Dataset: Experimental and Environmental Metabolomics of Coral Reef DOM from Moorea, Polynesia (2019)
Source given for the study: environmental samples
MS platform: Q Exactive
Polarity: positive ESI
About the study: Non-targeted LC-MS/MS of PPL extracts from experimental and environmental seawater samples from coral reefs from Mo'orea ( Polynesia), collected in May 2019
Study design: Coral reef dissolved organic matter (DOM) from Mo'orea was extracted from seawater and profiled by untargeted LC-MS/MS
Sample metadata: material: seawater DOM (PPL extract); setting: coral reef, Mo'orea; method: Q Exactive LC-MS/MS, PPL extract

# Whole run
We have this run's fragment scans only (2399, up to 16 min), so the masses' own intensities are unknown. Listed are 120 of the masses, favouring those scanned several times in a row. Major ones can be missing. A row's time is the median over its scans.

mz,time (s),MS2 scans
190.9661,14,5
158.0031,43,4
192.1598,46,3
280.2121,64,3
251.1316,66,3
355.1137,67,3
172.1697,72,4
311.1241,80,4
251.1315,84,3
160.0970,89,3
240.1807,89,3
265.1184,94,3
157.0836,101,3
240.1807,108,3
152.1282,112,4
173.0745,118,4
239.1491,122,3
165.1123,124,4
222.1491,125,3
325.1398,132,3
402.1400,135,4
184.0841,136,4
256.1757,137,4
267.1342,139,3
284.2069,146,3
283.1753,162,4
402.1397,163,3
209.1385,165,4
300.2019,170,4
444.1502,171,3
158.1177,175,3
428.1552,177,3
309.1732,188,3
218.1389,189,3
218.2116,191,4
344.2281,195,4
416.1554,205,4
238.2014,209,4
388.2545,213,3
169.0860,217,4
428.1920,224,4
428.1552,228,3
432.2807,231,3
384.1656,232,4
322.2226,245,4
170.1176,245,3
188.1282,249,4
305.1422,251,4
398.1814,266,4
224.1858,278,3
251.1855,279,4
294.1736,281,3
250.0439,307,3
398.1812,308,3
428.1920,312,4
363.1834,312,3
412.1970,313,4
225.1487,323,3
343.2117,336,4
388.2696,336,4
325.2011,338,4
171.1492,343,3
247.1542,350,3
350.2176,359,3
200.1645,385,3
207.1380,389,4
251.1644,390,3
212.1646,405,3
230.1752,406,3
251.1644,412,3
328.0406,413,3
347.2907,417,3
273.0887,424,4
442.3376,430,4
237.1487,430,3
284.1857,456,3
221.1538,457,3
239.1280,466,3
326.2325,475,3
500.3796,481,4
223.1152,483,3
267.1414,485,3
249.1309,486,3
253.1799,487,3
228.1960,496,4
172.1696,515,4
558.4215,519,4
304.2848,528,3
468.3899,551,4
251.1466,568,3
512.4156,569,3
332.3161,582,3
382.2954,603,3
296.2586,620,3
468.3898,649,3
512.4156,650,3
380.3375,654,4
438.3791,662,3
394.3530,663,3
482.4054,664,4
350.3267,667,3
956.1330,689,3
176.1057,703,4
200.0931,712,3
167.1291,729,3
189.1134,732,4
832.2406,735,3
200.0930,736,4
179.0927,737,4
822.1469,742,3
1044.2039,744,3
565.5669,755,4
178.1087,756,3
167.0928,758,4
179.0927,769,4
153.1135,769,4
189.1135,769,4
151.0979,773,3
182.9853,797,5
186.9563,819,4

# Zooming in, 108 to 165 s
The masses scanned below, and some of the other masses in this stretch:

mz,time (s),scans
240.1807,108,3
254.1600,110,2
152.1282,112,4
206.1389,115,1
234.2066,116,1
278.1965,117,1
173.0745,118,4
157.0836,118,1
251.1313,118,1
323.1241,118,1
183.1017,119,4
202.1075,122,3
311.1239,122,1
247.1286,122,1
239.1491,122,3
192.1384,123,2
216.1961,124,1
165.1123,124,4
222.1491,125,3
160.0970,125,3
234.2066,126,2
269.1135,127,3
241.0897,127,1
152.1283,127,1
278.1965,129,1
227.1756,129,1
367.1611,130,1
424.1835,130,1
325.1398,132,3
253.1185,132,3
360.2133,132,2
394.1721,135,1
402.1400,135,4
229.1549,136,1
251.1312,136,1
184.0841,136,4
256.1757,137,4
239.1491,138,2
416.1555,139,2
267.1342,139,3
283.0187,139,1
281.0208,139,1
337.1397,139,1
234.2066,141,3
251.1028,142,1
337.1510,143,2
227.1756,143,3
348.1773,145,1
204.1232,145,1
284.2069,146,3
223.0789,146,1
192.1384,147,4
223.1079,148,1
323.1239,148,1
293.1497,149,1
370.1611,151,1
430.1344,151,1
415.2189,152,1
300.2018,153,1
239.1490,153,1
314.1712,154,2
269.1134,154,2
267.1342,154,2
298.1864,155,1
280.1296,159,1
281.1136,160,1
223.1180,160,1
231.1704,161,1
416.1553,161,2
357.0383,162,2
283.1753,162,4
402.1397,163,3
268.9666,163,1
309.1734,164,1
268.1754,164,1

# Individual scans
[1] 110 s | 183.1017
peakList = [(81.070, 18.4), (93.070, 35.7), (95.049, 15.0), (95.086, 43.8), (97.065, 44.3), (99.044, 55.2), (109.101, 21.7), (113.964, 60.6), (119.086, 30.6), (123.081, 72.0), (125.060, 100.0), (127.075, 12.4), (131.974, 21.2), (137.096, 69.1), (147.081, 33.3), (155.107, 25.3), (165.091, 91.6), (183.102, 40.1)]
Ion C10H15O3+, likely [M+H]+ of C10H14O3; structure open. Confidence 0.85.
Peak formulas, by exact mass:
- 183.102 = C10H15O3+ precursor
- 165.091 = C10H13O2+
- 155.107 = C9H15O2+
- 147.081 = C10H11O+
- 137.096 = C9H13O+
- 127.075 = C7H11O2+
- 125.060 = C7H9O2+
- 123.081 = C8H11O+
- 119.086 = C9H11+
- 109.101 = C8H13+
- 99.044 = C5H7O2+
- 97.065 = C6H9O+
- 95.086 = C7H11+
- 95.049 = C6H7O+
- 93.070 = C7H9+
- 81.070 = C6H9+

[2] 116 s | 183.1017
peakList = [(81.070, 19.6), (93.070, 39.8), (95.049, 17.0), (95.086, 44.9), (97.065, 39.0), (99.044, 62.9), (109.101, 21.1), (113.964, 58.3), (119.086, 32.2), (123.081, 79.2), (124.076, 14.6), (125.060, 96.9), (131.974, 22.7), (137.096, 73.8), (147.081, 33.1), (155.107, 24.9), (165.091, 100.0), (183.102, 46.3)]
Composition C10H15O3+; not identified further. Confidence 1.00.
Peak formulas, by exact mass:
- 183.102 = C10H15O3+ precursor
- 165.091 = C10H13O2+
- 155.107 = C9H15O2+
- 147.081 = C10H11O+
- 137.096 = C9H13O+
- 125.060 = C7H9O2+
- 123.081 = C8H11O+
- 119.086 = C9H11+
- 109.101 = C8H13+
- 99.044 = C5H7O2+
- 97.065 = C6H9O+
- 95.086 = C7H11+
- 95.049 = C6H7O+
- 93.070 = C7H9+
- 81.070 = C6H9+

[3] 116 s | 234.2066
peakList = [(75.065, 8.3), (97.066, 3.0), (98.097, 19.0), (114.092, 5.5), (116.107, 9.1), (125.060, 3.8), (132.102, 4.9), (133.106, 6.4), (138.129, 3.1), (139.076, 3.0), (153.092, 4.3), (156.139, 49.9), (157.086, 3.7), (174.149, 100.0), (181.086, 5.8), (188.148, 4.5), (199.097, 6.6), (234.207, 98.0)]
Ion C12H28NO3+, likely [M+H]+ of C12H27NO3; structure open. Confidence 0.96. Class: Organooxygen compounds.
Peak formulas, by exact mass:
- 234.207 = C12H28NO3+ precursor
- 174.149 = C9H20NO2+
- 156.139 = C9H18NO+
- 132.102 = C6H14NO2+
- 116.107 = C6H14NO+
- 114.092 = C6H12NO+
- 98.097 = C6H12N+

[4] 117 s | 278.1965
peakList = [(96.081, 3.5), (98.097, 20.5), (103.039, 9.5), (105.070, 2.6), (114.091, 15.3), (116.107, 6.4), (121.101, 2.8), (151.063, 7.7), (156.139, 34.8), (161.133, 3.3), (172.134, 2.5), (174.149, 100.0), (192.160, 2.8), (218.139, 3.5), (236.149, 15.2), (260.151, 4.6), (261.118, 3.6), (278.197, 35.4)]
Composition C13H28NO5+; not identified further. Confidence 0.97. Class: Carboxylic acids and derivatives.
Peak formulas, by exact mass:
- 278.197 = C13H28NO5+ precursor
- 236.149 = C10H22NO5+
- 174.149 = C9H20NO2+
- 156.139 = C9H18NO+
- 116.107 = C6H14NO+
- 114.091 = C6H12NO+
- 103.039 = C4H7O3+
- 98.097 = C6H12N+

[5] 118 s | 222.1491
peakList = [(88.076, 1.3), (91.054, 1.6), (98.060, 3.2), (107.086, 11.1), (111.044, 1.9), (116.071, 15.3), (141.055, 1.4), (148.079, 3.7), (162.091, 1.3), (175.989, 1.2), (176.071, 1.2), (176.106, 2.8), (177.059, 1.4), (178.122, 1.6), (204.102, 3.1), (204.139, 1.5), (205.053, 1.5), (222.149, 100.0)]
Composition C13H20NO2+; not identified further. Confidence 0.99.
Peak formulas, by exact mass:
- 222.149 = C13H20NO2+ precursor
- 204.139 = C13H18NO+
- 178.122 = C11H16NO+
- 162.091 = C10H12NO+
- 116.071 = C5H10NO2+
- 111.044 = C6H7O2+
- 107.086 = C8H11+
- 98.060 = C5H8NO+
- 91.054 = C7H7+
- 88.076 = C4H10NO+

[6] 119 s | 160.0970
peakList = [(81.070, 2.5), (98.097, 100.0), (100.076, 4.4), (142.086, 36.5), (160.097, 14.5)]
Ion C7H14NO3+, likely [M+H]+ of C7H13NO3; structure open. Confidence 0.93.
Peak formulas, by exact mass:
- 160.097 = C7H14NO3+ precursor
- 142.086 = C7H12NO2+
- 100.076 = C5H10NO+
- 98.097 = C6H12N+
Candidates for C7H13NO3 [M+H]+, with the chance of each:
- 7-amino-3-oxoheptanoic acid, NCCCCC(=O)CC(=O)O 10%
- other 90%

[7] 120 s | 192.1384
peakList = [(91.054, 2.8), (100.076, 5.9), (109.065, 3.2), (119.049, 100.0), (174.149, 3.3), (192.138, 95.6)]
Composition C12H18NO+; not identified further. Confidence 1.00. Class: Benzene and substituted derivatives.
Peak formulas, by exact mass:
- 192.138 = C12H18NO+ precursor
- 119.049 = C8H7O+
- 100.076 = C5H10NO+

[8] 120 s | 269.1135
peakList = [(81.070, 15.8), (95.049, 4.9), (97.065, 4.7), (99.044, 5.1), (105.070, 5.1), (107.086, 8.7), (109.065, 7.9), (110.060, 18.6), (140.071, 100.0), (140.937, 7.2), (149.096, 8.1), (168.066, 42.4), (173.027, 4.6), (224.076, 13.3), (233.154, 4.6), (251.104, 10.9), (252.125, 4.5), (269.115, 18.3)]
Ion C12H17N2O5+, likely [M+H]+ of C12H16N2O5; structure open. Confidence 0.85.
Peak formulas, by exact mass:
- 269.115 = C12H17N2O5+ precursor
- 251.104 = C12H15N2O4+
- 168.066 = C8H10NO3+
- 149.096 = C10H13O+
- 140.071 = C7H10NO2+
- 110.060 = C6H8NO+
- 109.065 = C7H9O+
- 107.086 = C8H11+
- 105.070 = C8H9+
- 99.044 = C5H7O2+
- 97.065 = C6H9O+
- 95.049 = C6H7O+
- 81.070 = C6H9+

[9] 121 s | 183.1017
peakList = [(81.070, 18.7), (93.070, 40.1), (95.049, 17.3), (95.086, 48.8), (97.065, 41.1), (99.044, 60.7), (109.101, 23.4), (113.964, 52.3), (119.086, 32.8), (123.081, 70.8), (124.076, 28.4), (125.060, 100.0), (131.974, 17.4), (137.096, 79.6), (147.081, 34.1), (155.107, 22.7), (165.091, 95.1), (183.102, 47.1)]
Composition C10H15O3+; not identified further. Confidence 1.00.
Peak formulas, by exact mass:
- 183.102 = C10H15O3+ precursor
- 165.091 = C10H13O2+
- 155.107 = C9H15O2+
- 147.081 = C10H11O+
- 137.096 = C9H13O+
- 125.060 = C7H9O2+
- 123.081 = C8H11O+
- 119.086 = C9H11+
- 109.101 = C8H13+
- 99.044 = C5H7O2+
- 97.065 = C6H9O+
- 95.086 = C7H11+
- 95.049 = C6H7O+
- 93.070 = C7H9+
- 81.070 = C6H9+

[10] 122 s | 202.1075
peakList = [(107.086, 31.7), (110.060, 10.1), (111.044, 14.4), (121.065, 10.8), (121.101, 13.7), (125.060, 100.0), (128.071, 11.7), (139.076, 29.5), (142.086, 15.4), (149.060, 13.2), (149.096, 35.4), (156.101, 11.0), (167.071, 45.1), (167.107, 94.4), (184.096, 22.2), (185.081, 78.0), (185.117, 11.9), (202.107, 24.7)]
Composition C9H16NO4+; not identified further. Confidence 1.00.
Peak formulas, by exact mass:
- 202.107 = C9H16NO4+ precursor
- 185.081 = C9H13O4+
- 184.096 = C9H14NO3+
- 167.071 = C9H11O3+
- 156.101 = C8H14NO2+
- 149.060 = C9H9O2+
- 139.076 = C8H11O2+
- 125.060 = C7H9O2+
- 121.065 = C8H9O+
- 111.044 = C6H7O2+
- 107.086 = C8H11+

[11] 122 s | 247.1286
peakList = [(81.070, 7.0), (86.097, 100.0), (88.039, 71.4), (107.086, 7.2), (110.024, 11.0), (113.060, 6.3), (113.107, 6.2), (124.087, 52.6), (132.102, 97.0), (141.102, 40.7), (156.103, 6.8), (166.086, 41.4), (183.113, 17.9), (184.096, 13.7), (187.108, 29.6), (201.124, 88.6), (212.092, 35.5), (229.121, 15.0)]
Ion C10H19N2O5+, likely [M+H]+ of C10H18N2O5; structure open. Confidence 0.96. Class: Carboxylic acids and derivatives.
Peak formulas, by exact mass:
- 212.092 = C10H14NO4+
- 201.124 = C9H17N2O3+
- 187.108 = C8H15N2O3+
- 184.096 = C9H14NO3+
- 183.113 = C9H15N2O2+
- 166.086 = C9H12NO2+
- 156.103 = C8H14NO2+
- 141.102 = C7H13N2O+
- 132.102 = C6H14NO2+
- 113.107 = C6H13N2+
- 113.060 = C6H9O2+
- 110.024 = C5H4NO2+
- 107.086 = C8H11+
- 88.039 = C3H6NO2+
- 86.097 = C5H12N+
- 81.070 = C6H9+

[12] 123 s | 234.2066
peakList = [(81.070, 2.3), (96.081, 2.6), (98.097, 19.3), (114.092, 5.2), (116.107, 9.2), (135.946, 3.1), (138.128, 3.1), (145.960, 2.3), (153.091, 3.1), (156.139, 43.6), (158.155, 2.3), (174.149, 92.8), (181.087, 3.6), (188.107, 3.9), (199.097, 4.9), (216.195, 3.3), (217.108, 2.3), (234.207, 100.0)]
Composition C12H28NO3+; not identified further. Confidence 1.00. Class: Organooxygen compounds.
Peak formulas, by exact mass:
- 234.207 = C12H28NO3+ precursor
- 174.149 = C9H20NO2+
- 156.139 = C9H18NO+
- 116.107 = C6H14NO+
- 114.092 = C6H12NO+
- 98.097 = C6H12N+

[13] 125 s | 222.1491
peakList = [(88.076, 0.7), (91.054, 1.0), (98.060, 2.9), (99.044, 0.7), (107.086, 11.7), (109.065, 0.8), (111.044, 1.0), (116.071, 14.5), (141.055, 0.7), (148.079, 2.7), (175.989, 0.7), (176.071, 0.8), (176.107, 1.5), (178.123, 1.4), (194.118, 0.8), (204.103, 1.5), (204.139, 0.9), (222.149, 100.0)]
Composition C13H20NO2+; not identified further. Confidence 0.99.
Peak formulas, by exact mass:
- 222.149 = C13H20NO2+ precursor
- 204.139 = C13H18NO+
- 194.118 = C11H16NO2+
- 178.123 = C11H16NO+
- 176.107 = C11H14NO+
- 116.071 = C5H10NO2+
- 111.044 = C6H7O2+
- 109.065 = C7H9O+
- 107.086 = C8H11+
- 99.044 = C5H7O2+
- 98.060 = C5H8NO+
- 91.054 = C7H7+
- 88.076 = C4H10NO+

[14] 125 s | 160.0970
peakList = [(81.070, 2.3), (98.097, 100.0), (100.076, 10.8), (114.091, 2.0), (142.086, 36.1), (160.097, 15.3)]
Ion C7H14NO3+, likely [M+H]+ of C7H13NO3; structure open. Confidence 0.93.
Peak formulas, by exact mass:
- 160.097 = C7H14NO3+ precursor
- 142.086 = C7H12NO2+
- 100.076 = C5H10NO+
- 98.097 = C6H12N+
Candidates for C7H13NO3 [M+H]+, with the chance of each:
- 7-amino-3-oxoheptanoic acid, NCCCCC(=O)CC(=O)O 10%
- other 90%

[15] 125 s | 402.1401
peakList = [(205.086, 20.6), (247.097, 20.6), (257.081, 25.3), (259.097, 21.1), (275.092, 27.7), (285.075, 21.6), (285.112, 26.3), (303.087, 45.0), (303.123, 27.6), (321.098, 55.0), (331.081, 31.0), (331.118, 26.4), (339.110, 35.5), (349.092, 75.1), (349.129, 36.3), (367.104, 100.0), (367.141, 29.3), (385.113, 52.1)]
Ion C17H24NO10+, likely [M+NH4]+ of C17H20O10; structure open. Confidence 0.98.
Peak formulas, by exact mass:
- 385.113 = C17H21O10+
- 367.104 = C17H19O9+
- 349.092 = C17H17O8+
- 331.081 = C17H15O7+
- 321.098 = C16H17O7+
- 303.087 = C16H15O6+
- 285.075 = C16H13O5+
- 275.092 = C15H15O5+
- 259.097 = C15H15O4+
- 257.081 = C15H13O4+
- 247.097 = C14H15O4+
- 205.086 = C12H13O3+

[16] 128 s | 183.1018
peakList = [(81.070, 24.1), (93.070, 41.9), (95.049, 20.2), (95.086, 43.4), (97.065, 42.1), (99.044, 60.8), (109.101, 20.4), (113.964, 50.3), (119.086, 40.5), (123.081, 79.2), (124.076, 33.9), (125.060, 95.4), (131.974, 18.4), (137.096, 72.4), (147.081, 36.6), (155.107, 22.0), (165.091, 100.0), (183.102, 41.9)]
Composition C10H15O3+; not identified further. Confidence 1.00.
Peak formulas, by exact mass:
- 183.102 = C10H15O3+ precursor
- 165.091 = C10H13O2+
- 155.107 = C9H15O2+
- 147.081 = C10H11O+
- 137.096 = C9H13O+
- 125.060 = C7H9O2+
- 123.081 = C8H11O+
- 119.086 = C9H11+
- 109.101 = C8H13+
- 99.044 = C5H7O2+
- 97.065 = C6H9O+
- 95.086 = C7H11+
- 95.049 = C6H7O+
- 93.070 = C7H9+
- 81.070 = C6H9+

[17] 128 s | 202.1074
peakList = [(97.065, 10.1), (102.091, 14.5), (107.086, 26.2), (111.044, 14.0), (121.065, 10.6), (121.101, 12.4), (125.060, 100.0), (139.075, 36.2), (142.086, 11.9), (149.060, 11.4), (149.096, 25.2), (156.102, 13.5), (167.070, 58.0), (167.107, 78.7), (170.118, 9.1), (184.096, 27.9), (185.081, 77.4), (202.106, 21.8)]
Composition C9H16NO4+; not identified further. Confidence 1.00.
Peak formulas, by exact mass:
- 202.106 = C9H16NO4+ precursor
- 185.081 = C9H13O4+
- 184.096 = C9H14NO3+
- 167.070 = C9H11O3+
- 156.102 = C8H14NO2+
- 149.060 = C9H9O2+
- 139.075 = C8H11O2+
- 125.060 = C7H9O2+
- 121.065 = C8H9O+
- 111.044 = C6H7O2+
- 107.086 = C8H11+
- 97.065 = C6H9O+

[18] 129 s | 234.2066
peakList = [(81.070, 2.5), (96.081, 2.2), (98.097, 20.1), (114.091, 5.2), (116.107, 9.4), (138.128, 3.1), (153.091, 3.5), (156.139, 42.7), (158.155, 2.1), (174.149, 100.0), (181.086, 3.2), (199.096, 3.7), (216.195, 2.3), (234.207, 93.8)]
Composition C12H28NO3+; not identified further. Confidence 1.00. Class: Organooxygen compounds.
Peak formulas, by exact mass:
- 234.207 = C12H28NO3+ precursor
- 174.149 = C9H20NO2+
- 156.139 = C9H18NO+
- 116.107 = C6H14NO+
- 114.091 = C6H12NO+
- 98.097 = C6H12N+

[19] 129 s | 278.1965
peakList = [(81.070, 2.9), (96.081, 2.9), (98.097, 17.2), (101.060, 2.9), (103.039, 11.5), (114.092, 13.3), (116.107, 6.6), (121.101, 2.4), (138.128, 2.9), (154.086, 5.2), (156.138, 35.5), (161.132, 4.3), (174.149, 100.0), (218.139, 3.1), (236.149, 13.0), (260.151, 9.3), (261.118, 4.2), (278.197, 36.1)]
Composition C13H28NO5+; not identified further. Confidence 0.97. Class: Carboxylic acids and derivatives.
Peak formulas, by exact mass:
- 278.197 = C13H28NO5+ precursor
- 236.149 = C10H22NO5+
- 174.149 = C9H20NO2+
- 161.132 = C12H17+
- 156.138 = C9H18NO+
- 116.107 = C6H14NO+
- 114.092 = C6H12NO+
- 103.039 = C4H7O3+
- 98.097 = C6H12N+

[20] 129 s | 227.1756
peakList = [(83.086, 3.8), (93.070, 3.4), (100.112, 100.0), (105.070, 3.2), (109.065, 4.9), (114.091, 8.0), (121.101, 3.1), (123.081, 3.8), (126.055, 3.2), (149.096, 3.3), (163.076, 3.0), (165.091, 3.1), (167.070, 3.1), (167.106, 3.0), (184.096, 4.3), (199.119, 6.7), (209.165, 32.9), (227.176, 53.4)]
Composition C12H23N2O2+; not identified further. Confidence 0.98.
Peak formulas, by exact mass:
- 227.176 = C12H23N2O2+ precursor
- 209.165 = C12H21N2O+
- 114.091 = C6H12NO+
- 109.065 = C7H9O+
- 100.112 = C6H14N+

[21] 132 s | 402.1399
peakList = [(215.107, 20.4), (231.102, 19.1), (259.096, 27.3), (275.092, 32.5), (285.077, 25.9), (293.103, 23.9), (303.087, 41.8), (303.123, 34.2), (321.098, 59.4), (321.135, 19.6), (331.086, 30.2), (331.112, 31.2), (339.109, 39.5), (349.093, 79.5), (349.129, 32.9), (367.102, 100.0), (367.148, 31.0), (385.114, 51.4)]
Ion C17H24NO10+, likely [M+NH4]+ of C17H20O10; structure open. Confidence 0.96.
Peak formulas, by exact mass:
- 385.114 = C17H21O10+
- 367.102 = C17H19O9+
- 349.093 = C17H17O8+
- 321.098 = C16H17O7+
- 303.087 = C16H15O6+
- 293.103 = C15H17O6+
- 285.077 = C16H13O5+
- 275.092 = C15H15O5+
- 231.102 = C14H15O3+
- 215.107 = C14H15O2+

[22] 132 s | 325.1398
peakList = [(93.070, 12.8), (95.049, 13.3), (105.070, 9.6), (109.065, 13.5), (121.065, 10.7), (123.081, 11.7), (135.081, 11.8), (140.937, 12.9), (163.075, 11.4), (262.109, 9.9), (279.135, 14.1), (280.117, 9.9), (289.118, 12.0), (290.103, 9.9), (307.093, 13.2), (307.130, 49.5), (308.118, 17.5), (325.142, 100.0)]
Composition C15H21N2O6+; not identified further. Confidence 0.99.
Peak formulas, by exact mass:
- 325.142 = C15H21N2O6+ precursor
- 307.130 = C15H19N2O5+
- 290.103 = C15H16NO5+
- 289.118 = C15H17N2O4+
- 280.117 = C14H18NO5+
- 279.135 = C14H19N2O4+
- 163.075 = C10H11O2+
- 135.081 = C9H11O+
- 123.081 = C8H11O+
- 121.065 = C8H9O+
- 109.065 = C7H9O+
- 105.070 = C8H9+
- 95.049 = C6H7O+
- 93.070 = C7H9+

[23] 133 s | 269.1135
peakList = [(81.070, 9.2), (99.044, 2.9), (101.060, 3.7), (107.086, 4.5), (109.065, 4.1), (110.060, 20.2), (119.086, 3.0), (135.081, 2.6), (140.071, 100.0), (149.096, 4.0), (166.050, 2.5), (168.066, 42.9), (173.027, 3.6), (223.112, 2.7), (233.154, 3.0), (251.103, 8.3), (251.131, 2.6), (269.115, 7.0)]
Composition C12H17N2O5+; not identified further. Confidence 1.00.
Peak formulas, by exact mass:
- 269.115 = C12H17N2O5+ precursor
- 251.103 = C12H15N2O4+
- 168.066 = C8H10NO3+
- 149.096 = C10H13O+
- 140.071 = C7H10NO2+
- 110.060 = C6H8NO+
- 109.065 = C7H9O+
- 107.086 = C8H11+
- 81.070 = C6H9+

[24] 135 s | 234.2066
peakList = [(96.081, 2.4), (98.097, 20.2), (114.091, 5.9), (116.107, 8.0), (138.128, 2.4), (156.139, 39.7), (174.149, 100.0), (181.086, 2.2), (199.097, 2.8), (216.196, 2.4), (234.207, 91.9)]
Composition C12H28NO3+; not identified further. Confidence 1.00. Class: Organooxygen compounds.
Peak formulas, by exact mass:
- 234.207 = C12H28NO3+ precursor
- 174.149 = C9H20NO2+
- 156.139 = C9H18NO+
- 116.107 = C6H14NO+
- 114.091 = C6H12NO+
- 98.097 = C6H12N+

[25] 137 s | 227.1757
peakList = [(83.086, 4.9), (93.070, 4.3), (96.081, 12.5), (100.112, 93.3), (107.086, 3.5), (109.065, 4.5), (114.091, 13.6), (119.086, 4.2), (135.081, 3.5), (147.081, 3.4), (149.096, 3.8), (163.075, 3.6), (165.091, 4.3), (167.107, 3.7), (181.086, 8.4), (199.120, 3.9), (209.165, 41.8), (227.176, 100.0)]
Composition C12H23N2O2+; not identified further. Confidence 0.99.
Peak formulas, by exact mass:
- 227.176 = C12H23N2O2+ precursor
- 209.165 = C12H21N2O+
- 167.107 = C10H15O2+
- 149.096 = C10H13O+
- 119.086 = C9H11+
- 114.091 = C6H12NO+
- 109.065 = C7H9O+
- 100.112 = C6H14N+
- 96.081 = C6H10N+
- 93.070 = C7H9+
- 83.086 = C6H11+

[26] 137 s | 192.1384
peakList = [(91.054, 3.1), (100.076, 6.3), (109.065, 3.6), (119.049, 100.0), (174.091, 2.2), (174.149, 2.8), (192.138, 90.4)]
Composition C12H18NO+; not identified further. Confidence 1.00. Class: Benzene and substituted derivatives.
Peak formulas, by exact mass:
- 192.138 = C12H18NO+ precursor
- 119.049 = C8H7O+
- 100.076 = C5H10NO+

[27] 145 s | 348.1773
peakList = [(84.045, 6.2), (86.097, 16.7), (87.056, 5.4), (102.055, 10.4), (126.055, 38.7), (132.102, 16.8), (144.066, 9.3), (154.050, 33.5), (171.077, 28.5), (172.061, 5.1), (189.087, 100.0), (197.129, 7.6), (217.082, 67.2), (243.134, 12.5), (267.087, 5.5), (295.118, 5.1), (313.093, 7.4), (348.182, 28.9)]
Ion C14H26N3O7+, likely [M+H]+ of C14H25N3O7; structure open. Confidence 0.99.
Peak formulas, by exact mass:
- 243.134 = C11H19N2O4+
- 217.082 = C8H13N2O5+
- 197.129 = C10H17N2O2+
- 189.087 = C7H13N2O4+
- 172.061 = C7H10NO4+
- 171.077 = C7H11N2O3+
- 154.050 = C7H8NO3+
- 144.066 = C6H10NO3+
- 132.102 = C6H14NO2+
- 126.055 = C6H8NO2+
- 102.055 = C4H8NO2+
- 87.056 = C3H7N2O+
- 86.097 = C5H12N+
- 84.045 = C4H6NO+

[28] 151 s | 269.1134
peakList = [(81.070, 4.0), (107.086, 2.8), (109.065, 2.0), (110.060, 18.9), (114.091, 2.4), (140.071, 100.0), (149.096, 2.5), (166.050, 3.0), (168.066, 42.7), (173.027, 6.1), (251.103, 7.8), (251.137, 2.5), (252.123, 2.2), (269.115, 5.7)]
Composition C12H17N2O5+; not identified further. Confidence 1.00.
Peak formulas, by exact mass:
- 269.115 = C12H17N2O5+ precursor
- 251.103 = C12H15N2O4+
- 168.066 = C8H10NO3+
- 140.071 = C7H10NO2+
- 110.060 = C6H8NO+

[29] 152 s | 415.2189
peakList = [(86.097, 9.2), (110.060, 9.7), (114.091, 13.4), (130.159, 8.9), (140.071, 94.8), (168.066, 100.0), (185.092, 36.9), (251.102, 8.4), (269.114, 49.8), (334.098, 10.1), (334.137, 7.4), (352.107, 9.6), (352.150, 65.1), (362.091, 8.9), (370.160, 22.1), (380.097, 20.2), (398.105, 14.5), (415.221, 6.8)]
Best ion formula, uncertain: C18H31N4O7+. Confidence 0.56.
Peak formulas, by exact mass:
- 415.221 = C18H31N4O7+ precursor
- 370.160 = C16H24N3O7+
- 352.150 = C16H22N3O6+
- 269.114 = C12H17N2O5+
- 251.102 = C12H15N2O4+
- 185.092 = C8H13N2O3+
- 168.066 = C8H10NO3+
- 140.071 = C7H10NO2+
- 130.159 = C8H20N+
- 114.091 = C6H12NO+
- 110.060 = C6H8NO+
- 86.097 = C5H12N+

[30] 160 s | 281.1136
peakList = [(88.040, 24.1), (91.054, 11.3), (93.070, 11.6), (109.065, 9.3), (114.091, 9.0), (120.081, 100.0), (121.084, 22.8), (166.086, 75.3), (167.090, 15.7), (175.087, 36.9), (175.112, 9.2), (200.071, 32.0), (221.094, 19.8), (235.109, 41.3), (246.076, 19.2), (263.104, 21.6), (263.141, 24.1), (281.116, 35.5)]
Asp-Phe, NC(CC(=O)O)C(=O)NC(Cc1ccccc1)C(=O)O or a close isomer (C13H16N2O5, [M+H]+). Confidence 0.91. Class: Carboxylic acids and derivatives.
Peak formulas, by exact mass:
- 281.116 = C13H17N2O5+ precursor
- 246.076 = C13H12NO4+
- 235.109 = C12H15N2O3+
- 200.071 = C12H10NO2+
- 175.112 = C12H15O+
- 175.087 = C10H11N2O+
- 166.086 = C9H12NO2+
- 120.081 = C8H10N+
- 114.091 = C6H12NO+
- 109.065 = C7H9O+
- 93.070 = C7H9+
- 91.054 = C7H7+
- 88.040 = C3H6NO2+

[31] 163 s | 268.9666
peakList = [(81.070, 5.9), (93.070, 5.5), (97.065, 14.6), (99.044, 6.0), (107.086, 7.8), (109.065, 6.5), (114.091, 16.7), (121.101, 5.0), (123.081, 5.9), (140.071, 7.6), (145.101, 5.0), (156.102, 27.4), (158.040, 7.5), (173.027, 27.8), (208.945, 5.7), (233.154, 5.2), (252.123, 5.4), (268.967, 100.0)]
Precursor loses C2H4O2 to 208.945. No confident formula. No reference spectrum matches.

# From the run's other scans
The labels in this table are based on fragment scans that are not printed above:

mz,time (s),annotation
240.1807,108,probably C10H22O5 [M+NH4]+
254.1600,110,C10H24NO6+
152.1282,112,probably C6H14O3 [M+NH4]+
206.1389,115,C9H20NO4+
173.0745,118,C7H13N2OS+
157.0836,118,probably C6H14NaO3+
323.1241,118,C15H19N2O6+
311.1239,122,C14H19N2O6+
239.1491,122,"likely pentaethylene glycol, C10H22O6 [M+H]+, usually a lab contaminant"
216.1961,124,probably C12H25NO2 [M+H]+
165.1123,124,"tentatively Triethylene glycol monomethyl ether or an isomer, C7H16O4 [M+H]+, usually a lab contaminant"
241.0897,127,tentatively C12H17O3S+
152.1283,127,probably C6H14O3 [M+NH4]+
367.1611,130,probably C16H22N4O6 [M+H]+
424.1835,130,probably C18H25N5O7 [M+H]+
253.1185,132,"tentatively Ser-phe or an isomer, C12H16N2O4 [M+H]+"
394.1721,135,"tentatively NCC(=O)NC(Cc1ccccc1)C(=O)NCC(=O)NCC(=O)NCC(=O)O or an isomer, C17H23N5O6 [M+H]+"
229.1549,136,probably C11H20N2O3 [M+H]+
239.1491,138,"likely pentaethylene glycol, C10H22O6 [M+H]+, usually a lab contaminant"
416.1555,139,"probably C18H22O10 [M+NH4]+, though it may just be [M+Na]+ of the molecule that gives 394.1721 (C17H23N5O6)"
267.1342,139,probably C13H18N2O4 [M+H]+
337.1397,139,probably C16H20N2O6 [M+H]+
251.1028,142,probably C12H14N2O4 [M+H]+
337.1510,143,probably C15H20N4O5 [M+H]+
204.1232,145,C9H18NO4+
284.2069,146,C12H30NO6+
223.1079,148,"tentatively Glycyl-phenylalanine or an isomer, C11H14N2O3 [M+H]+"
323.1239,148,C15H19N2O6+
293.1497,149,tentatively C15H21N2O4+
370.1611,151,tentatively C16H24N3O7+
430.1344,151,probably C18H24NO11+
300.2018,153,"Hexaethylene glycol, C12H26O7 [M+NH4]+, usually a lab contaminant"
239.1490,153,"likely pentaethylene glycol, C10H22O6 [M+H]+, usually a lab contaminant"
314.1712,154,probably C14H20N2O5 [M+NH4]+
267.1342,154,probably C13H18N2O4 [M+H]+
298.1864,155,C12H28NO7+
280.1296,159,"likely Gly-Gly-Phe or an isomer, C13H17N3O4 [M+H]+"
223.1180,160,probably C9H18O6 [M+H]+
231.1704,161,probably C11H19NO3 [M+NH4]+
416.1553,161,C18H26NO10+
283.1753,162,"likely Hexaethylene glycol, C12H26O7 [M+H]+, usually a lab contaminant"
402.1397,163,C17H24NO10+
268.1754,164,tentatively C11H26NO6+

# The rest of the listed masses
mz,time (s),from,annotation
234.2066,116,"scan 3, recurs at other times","probably C12H27NO3 [M+H]+ (perhaps background, or a peak's tail)"
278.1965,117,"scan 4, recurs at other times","C13H28NO5+ (perhaps background, or a peak's tail)"
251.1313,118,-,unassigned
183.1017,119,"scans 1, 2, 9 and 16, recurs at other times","probably C10H14O3 [M+H]+ (perhaps background, or a peak's tail)"
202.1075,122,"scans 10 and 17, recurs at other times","C9H16NO4+ (perhaps background, or a peak's tail)"
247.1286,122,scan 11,probably C10H18N2O5 [M+H]+
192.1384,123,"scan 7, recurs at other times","C12H18NO+ (perhaps background, or a peak's tail)"
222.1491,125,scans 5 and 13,C13H20NO2+
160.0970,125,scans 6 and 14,probably C7H13NO3 [M+H]+
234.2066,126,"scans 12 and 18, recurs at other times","C12H28NO3+ (perhaps background, or a peak's tail)"
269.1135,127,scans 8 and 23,probably C12H16N2O5 [M+H]+
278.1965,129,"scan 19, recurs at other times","C13H28NO5+ (perhaps background, or a peak's tail)"
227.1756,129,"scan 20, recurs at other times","C12H23N2O2+ (perhaps background, or a peak's tail)"
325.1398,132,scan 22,C15H21N2O6+
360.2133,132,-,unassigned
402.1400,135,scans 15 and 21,probably C17H20O10 [M+NH4]+
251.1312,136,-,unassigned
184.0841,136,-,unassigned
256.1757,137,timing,"probably [M+NH4]+ of the molecule that gives 239.1491 (likely pentaethylene glycol), usually a lab contaminant"
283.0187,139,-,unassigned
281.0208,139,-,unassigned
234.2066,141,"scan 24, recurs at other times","C12H28NO3+ (perhaps background, or a peak's tail)"
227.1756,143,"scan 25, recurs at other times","C12H23N2O2+ (perhaps background, or a peak's tail)"
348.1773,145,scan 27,probably C14H25N3O7 [M+H]+
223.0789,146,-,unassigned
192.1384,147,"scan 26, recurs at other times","C12H18NO+ (perhaps background, or a peak's tail)"
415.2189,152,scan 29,tentatively C18H31N4O7+
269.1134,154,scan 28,C12H17N2O5+
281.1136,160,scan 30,"Asp-Phe or an isomer, C13H16N2O5 [M+H]+"
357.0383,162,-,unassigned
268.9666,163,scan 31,unassigned
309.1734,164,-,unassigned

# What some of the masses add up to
- At 138 s, 2 masses probably come from one molecule, likely pentaethylene glycol (C10H22O6), usually a lab contaminant: 239.1491 [M+H]+ and 256.1757 [M+NH4]+.